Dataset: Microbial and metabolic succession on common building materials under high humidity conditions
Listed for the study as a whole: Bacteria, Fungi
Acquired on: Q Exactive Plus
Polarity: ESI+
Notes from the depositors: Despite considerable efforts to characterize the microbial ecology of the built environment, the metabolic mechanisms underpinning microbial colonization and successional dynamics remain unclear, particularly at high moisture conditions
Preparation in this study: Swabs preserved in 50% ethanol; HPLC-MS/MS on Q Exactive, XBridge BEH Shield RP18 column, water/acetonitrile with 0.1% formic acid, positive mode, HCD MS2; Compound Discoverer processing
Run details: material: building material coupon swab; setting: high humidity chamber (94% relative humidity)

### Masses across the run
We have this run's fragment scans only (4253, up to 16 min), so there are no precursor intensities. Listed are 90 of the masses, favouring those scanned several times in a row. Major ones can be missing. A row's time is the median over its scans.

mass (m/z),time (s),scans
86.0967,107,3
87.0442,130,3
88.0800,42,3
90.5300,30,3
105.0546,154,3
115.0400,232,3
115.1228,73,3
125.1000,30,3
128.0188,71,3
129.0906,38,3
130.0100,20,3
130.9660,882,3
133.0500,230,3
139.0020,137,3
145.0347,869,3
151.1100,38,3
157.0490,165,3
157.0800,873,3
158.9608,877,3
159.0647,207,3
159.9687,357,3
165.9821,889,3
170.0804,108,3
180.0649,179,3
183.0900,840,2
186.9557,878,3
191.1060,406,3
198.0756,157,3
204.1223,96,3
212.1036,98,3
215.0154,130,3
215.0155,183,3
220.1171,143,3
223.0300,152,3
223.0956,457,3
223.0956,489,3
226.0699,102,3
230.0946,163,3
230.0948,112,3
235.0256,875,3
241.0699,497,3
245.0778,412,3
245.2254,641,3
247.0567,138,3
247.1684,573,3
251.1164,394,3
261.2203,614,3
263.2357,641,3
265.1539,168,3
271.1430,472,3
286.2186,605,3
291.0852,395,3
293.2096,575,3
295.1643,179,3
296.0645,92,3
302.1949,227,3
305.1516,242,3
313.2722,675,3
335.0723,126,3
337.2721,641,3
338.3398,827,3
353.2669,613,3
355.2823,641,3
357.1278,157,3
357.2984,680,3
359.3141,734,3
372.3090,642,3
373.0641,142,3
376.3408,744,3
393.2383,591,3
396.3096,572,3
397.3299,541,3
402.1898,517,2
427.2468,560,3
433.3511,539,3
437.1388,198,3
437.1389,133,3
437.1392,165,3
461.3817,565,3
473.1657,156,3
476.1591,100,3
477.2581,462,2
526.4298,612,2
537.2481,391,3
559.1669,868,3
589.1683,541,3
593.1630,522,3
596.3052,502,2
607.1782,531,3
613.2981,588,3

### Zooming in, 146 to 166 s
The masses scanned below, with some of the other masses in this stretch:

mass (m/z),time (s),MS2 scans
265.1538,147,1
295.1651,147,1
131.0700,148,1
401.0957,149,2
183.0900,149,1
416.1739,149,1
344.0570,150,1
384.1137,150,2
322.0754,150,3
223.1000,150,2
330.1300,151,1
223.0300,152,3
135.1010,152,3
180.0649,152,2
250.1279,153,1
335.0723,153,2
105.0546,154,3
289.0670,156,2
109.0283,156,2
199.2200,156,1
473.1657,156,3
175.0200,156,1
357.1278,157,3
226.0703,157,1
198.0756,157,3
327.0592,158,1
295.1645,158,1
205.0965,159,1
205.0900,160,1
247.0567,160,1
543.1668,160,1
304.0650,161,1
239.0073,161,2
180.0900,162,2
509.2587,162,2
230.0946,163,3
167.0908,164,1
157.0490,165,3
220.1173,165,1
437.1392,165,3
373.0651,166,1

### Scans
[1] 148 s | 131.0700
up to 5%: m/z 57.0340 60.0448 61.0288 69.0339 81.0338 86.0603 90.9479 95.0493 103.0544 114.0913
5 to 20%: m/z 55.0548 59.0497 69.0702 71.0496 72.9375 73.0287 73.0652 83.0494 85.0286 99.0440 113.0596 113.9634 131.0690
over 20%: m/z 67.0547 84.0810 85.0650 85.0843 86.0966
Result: Losses from the precursor: CH4O to 99.0440, CH2O2 to 85.0650, C2H4O2 to 71.0496, CH2O2 + H2O to 67.0547. Fragments with one fitting formula: 113.0596 C6H9O2+, 99.0440 C5H7O2+, 85.0650 C5H9O+, 85.0286 C4H5O2+, 83.0494 C5H7O+, 73.0652 C4H9O+, 73.0287 C3H5O2+, 71.0496 C4H7O+, 69.0702 C5H9+, 67.0547 C5H7+, 59.0497 C3H7O+, 55.0548 C4H7+. Formula: undetermined. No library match.

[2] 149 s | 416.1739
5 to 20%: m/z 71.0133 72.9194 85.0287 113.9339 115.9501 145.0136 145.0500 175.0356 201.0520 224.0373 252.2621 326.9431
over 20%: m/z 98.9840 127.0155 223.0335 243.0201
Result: Fragments with one fitting formula: 145.0136 C5H5O5+, 85.0287 C4H5O2+, 71.0133 C3H3O2+. Formula: undetermined. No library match.

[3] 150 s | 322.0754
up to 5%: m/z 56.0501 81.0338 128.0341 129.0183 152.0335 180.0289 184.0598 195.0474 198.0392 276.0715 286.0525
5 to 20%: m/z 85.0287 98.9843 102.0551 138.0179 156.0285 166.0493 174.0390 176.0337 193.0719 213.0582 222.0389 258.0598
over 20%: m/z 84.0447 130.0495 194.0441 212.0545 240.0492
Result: Likely formula C11H15NO10 ([M+H]+, ion C11H16NO10+). Confidence 1.00. Class: Carboxylic acids and derivatives.
Assigned peaks: 84.0447 C4H6NO+; 85.0287 C4H5O2+; 102.0551 C4H8NO2+; 130.0495 C5H8NO3+; 138.0179 C6H4NO3+; 152.0335 C7H6NO3+; 156.0285 C6H6NO4+; 166.0493 C8H8NO3+; 174.0390 C6H8NO5+; 176.0337 C9H6NO3+; 184.0598 C8H10NO4+; 194.0441 C9H8NO4+; 212.0545 C9H10NO5+; 222.0389 C10H8NO5+; 240.0492 C10H10NO6+; 258.0598 C10H12NO7+ (loss of CH2O2 + H2O)

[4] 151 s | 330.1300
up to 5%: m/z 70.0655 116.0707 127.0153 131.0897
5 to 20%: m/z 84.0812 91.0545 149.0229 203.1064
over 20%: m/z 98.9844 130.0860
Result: Candidate ion formulas, none certain: C11H25NO8P+ 0.56; C16H21NNaO5+ 0.12. The first would be C11H24NO8P as [M+H]+. Under C11H25NO8P+: assigned ions: 149.0229 C8H5O3+, 130.0860 C6H12NO2+, 98.9844 H4O4P+, 91.0545 C7H7+, 84.0812 C5H10N+. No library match.

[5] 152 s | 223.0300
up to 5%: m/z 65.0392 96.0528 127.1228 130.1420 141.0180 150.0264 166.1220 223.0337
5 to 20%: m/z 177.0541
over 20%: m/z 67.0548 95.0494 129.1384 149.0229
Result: Formula: undetermined. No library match.

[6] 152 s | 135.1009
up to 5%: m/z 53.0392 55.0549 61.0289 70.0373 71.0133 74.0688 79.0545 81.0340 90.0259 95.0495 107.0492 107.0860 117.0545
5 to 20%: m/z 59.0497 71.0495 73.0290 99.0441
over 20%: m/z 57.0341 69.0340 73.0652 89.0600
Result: Likely 2-(2-Ethoxyethoxy)ethanol, CCOCCOCCO (C6H14O3, [M+H]+). Confidence 0.76. Class: Organooxygen compounds.
Structure candidates for C6H14O3 [M+H]+, most likely first: 2-(2-Ethoxyethoxy)ethanol, CCOCCOCCO (0.76); none of these (0.24)
Assigned peaks: 57.0341 C3H5O+; 59.0497 C3H7O+ (loss of C3H8O2); 69.0340 C4H5O+; 71.0495 C4H7O+; 73.0290 C3H5O2+; 73.0652 C4H9O+ (*CCOCC); 89.0600 C4H9O2+ (loss of C2H6O)

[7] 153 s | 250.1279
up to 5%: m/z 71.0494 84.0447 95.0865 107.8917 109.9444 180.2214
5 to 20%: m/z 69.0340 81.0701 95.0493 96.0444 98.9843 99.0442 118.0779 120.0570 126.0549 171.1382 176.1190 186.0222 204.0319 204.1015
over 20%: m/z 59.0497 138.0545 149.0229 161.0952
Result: Likely formula C10H19NO6 ([M+H]+, ion C10H20NO6+). Much of the strong signal is not assigned to this ion.

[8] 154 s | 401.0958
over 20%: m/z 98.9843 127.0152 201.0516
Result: Best ion formula, uncertain: C10H27O12P2+. Confidence 0.81.
Assigned peaks: 98.9843 H4O4P+; 127.0152 C2H8O4P+; 201.0516 C5H14O6P+

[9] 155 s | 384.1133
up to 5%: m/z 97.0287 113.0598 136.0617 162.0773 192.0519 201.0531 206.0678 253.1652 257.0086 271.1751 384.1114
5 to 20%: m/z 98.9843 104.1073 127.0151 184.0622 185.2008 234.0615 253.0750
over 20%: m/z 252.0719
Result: [M+H]+ of C14H17N5O8. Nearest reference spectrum S-N6-succinyladenosine, O=C(O)CC(Nc1ncnc2c1ncn2C1OC(CO)C(O)C1O)C(=O)O; the fit is partial, so an isomer is as likely. Compound class: Purine nucleosides.
Assigned peaks: 136.0617 C5H6N5+; 162.0773 C7H8N5+; 192.0519 C7H6N5O2+; 206.0678 C8H8N5O2+; 252.0719 C9H10N5O4+; 384.1114 C14H18N5O8+ (precursor)

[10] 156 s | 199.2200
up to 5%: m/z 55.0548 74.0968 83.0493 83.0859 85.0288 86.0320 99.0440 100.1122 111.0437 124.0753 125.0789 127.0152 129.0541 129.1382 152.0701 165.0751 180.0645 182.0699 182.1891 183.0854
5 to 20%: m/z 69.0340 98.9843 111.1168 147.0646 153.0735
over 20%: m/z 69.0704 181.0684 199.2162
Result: Formula: undetermined. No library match.

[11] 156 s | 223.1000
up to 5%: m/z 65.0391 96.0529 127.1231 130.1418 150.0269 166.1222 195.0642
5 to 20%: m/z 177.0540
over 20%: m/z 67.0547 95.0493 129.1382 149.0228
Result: Fragments with one fitting formula: 67.0547 C5H7+. Formula: undetermined. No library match.

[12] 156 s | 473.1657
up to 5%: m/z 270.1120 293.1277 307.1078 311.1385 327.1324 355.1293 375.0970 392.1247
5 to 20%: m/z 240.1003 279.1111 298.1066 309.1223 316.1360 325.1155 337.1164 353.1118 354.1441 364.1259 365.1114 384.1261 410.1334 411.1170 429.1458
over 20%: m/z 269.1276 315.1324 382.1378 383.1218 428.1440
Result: Likely formula C22H24N4O8 ([M+H]+, ion C22H25N4O8+). Confidence 0.96. Class: Carboxylic acids and derivatives.
Structure candidates for C22H24N4O8 [M+H]+, most likely first: NC(=O)C(O)C1NC(=O)C(N)Cc2ccc(O)c(c2)Oc2cccc(c2)CC(C(=O)O)NC1=O (0.30); NC(=O)C(O)C1N=C(O)C(N)Cc2ccc(O)c(c2)Oc2ccc(cc2)CC(C(=O)O)N=C1O (0.12); none of these (0.58)
Assigned peaks: 269.1276 C16H17N2O2+; 270.1120 C16H16NO3+; 298.1066 C17H16NO4+; 307.1078 C18H15N2O3+; 309.1223 C18H17N2O3+; 311.1385 C18H19N2O3+; 315.1324 C14H21NO7+•; 325.1155 C15H19NO7+•; 327.1324 C18H19N2O4+; 337.1164 C16H19NO7+•; 353.1118 C19H17N2O5+; 354.1441 C19H20N3O4+; 355.1293 C19H19N2O5+; 382.1378 C17H22N2O8+•; 392.1247 C21H18N3O5+; 410.1334 C21H20N3O6+ (loss of CH5NO2); 411.1170 C21H19N2O7+ (loss of CH6N2O); 428.1440 C21H22N3O7+ (loss of CH3NO)

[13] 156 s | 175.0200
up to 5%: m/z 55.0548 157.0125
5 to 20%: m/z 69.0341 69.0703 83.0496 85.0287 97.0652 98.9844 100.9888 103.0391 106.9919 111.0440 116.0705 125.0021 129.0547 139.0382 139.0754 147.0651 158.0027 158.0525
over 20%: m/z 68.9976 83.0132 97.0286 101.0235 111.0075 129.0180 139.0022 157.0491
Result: Fragments with one fitting formula: 103.0391 C4H7O3+. Formula: undetermined. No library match.

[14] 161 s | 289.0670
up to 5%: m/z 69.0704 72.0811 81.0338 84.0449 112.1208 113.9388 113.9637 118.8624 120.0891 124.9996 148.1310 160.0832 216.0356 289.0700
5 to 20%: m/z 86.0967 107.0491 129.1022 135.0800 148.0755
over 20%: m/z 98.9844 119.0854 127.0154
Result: Losses from the precursor: C6H10O5 to 127.0154. Fragments with one fitting formula: 135.0800 C9H11O+, 119.0854 C9H11+, 107.0491 C7H7O+, 86.0967 C5H12N+. Candidate ion formulas, none certain: C10H18KO7+ 0.14; C13H14NaO6+ 0.09. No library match.

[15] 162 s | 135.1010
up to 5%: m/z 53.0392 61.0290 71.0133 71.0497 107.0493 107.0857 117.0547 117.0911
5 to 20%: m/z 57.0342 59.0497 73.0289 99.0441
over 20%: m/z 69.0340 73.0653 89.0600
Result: Likely 2-(2-Ethoxyethoxy)ethanol, CCOCCOCCO (C6H14O3, [M+H]+). Confidence 0.77. Class: Organooxygen compounds.
Structure candidates for C6H14O3 [M+H]+, most likely first: 2-(2-Ethoxyethoxy)ethanol, CCOCCOCCO (0.77); none of these (0.23)
Assigned peaks: 57.0342 C3H5O+; 59.0497 C3H7O+ (loss of C3H8O2); 69.0340 C4H5O+; 71.0497 C4H7O+; 73.0289 C3H5O2+; 73.0653 C4H9O+ (*CCOCC); 89.0600 C4H9O2+ (loss of C2H6O)

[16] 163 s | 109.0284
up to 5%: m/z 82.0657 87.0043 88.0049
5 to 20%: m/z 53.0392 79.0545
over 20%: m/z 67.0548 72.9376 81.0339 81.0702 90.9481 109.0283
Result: Ion formula C6H5O2+; adduct and structure open.

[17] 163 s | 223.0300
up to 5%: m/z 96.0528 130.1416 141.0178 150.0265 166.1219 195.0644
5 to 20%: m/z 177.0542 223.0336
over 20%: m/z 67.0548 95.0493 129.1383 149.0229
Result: Formula: undetermined. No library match.

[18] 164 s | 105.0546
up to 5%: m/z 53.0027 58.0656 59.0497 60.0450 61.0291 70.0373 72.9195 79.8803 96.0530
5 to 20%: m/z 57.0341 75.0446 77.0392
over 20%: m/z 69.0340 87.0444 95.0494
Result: Likely formula C4H8O3 ([M+H]+, ion C4H9O3+). Confidence 0.96.
Assigned peaks: 57.0341 C3H5O+ (loss of CH4O2); 69.0340 C4H5O+ (loss of 2 H2O); 75.0446 C3H7O2+ (loss of CH2O); 87.0444 C4H7O2+ (loss of H2O)

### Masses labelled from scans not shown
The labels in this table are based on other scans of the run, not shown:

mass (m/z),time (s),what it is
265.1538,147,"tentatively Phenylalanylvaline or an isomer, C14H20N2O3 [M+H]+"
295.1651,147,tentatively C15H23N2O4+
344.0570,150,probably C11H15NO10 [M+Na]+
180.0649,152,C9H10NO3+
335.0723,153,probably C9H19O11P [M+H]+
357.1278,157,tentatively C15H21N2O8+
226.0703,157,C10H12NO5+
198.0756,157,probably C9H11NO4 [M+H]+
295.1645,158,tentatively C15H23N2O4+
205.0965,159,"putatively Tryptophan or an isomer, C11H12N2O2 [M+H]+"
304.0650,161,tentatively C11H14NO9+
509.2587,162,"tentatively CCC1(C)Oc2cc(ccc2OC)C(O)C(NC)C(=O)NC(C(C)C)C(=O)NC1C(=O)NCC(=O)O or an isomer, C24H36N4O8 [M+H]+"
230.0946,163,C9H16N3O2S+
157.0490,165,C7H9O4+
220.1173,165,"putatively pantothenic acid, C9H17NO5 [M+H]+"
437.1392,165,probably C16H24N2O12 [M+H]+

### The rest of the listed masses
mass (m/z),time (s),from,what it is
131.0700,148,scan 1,no label
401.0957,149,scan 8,tentatively C10H27O12P2+
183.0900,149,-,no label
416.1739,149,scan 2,no label
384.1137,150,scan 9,"tentatively S-N6-succinyladenosine or an isomer, C14H17N5O8 [M+H]+"
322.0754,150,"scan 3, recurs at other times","probably C11H15NO10 [M+H]+ (perhaps background, or a peak's tail)"
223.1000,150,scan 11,no label
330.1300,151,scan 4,no label
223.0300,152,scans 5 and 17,no label
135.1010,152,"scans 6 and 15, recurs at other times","likely 2-(2-Ethoxyethoxy)ethanol, C6H14O3 [M+H]+, usually a lab contaminant (perhaps background, or a peak's tail)"
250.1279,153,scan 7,probably C10H19NO6 [M+H]+ (the spectrum may be mixed)
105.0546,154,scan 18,probably C4H8O3 [M+H]+
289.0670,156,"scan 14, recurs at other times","no label (perhaps background, or a peak's tail)"
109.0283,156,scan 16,probably C6H5O2+
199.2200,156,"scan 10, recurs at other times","no label (perhaps background, or a peak's tail)"
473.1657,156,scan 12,probably C22H24N4O8 [M+H]+
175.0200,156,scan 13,no label
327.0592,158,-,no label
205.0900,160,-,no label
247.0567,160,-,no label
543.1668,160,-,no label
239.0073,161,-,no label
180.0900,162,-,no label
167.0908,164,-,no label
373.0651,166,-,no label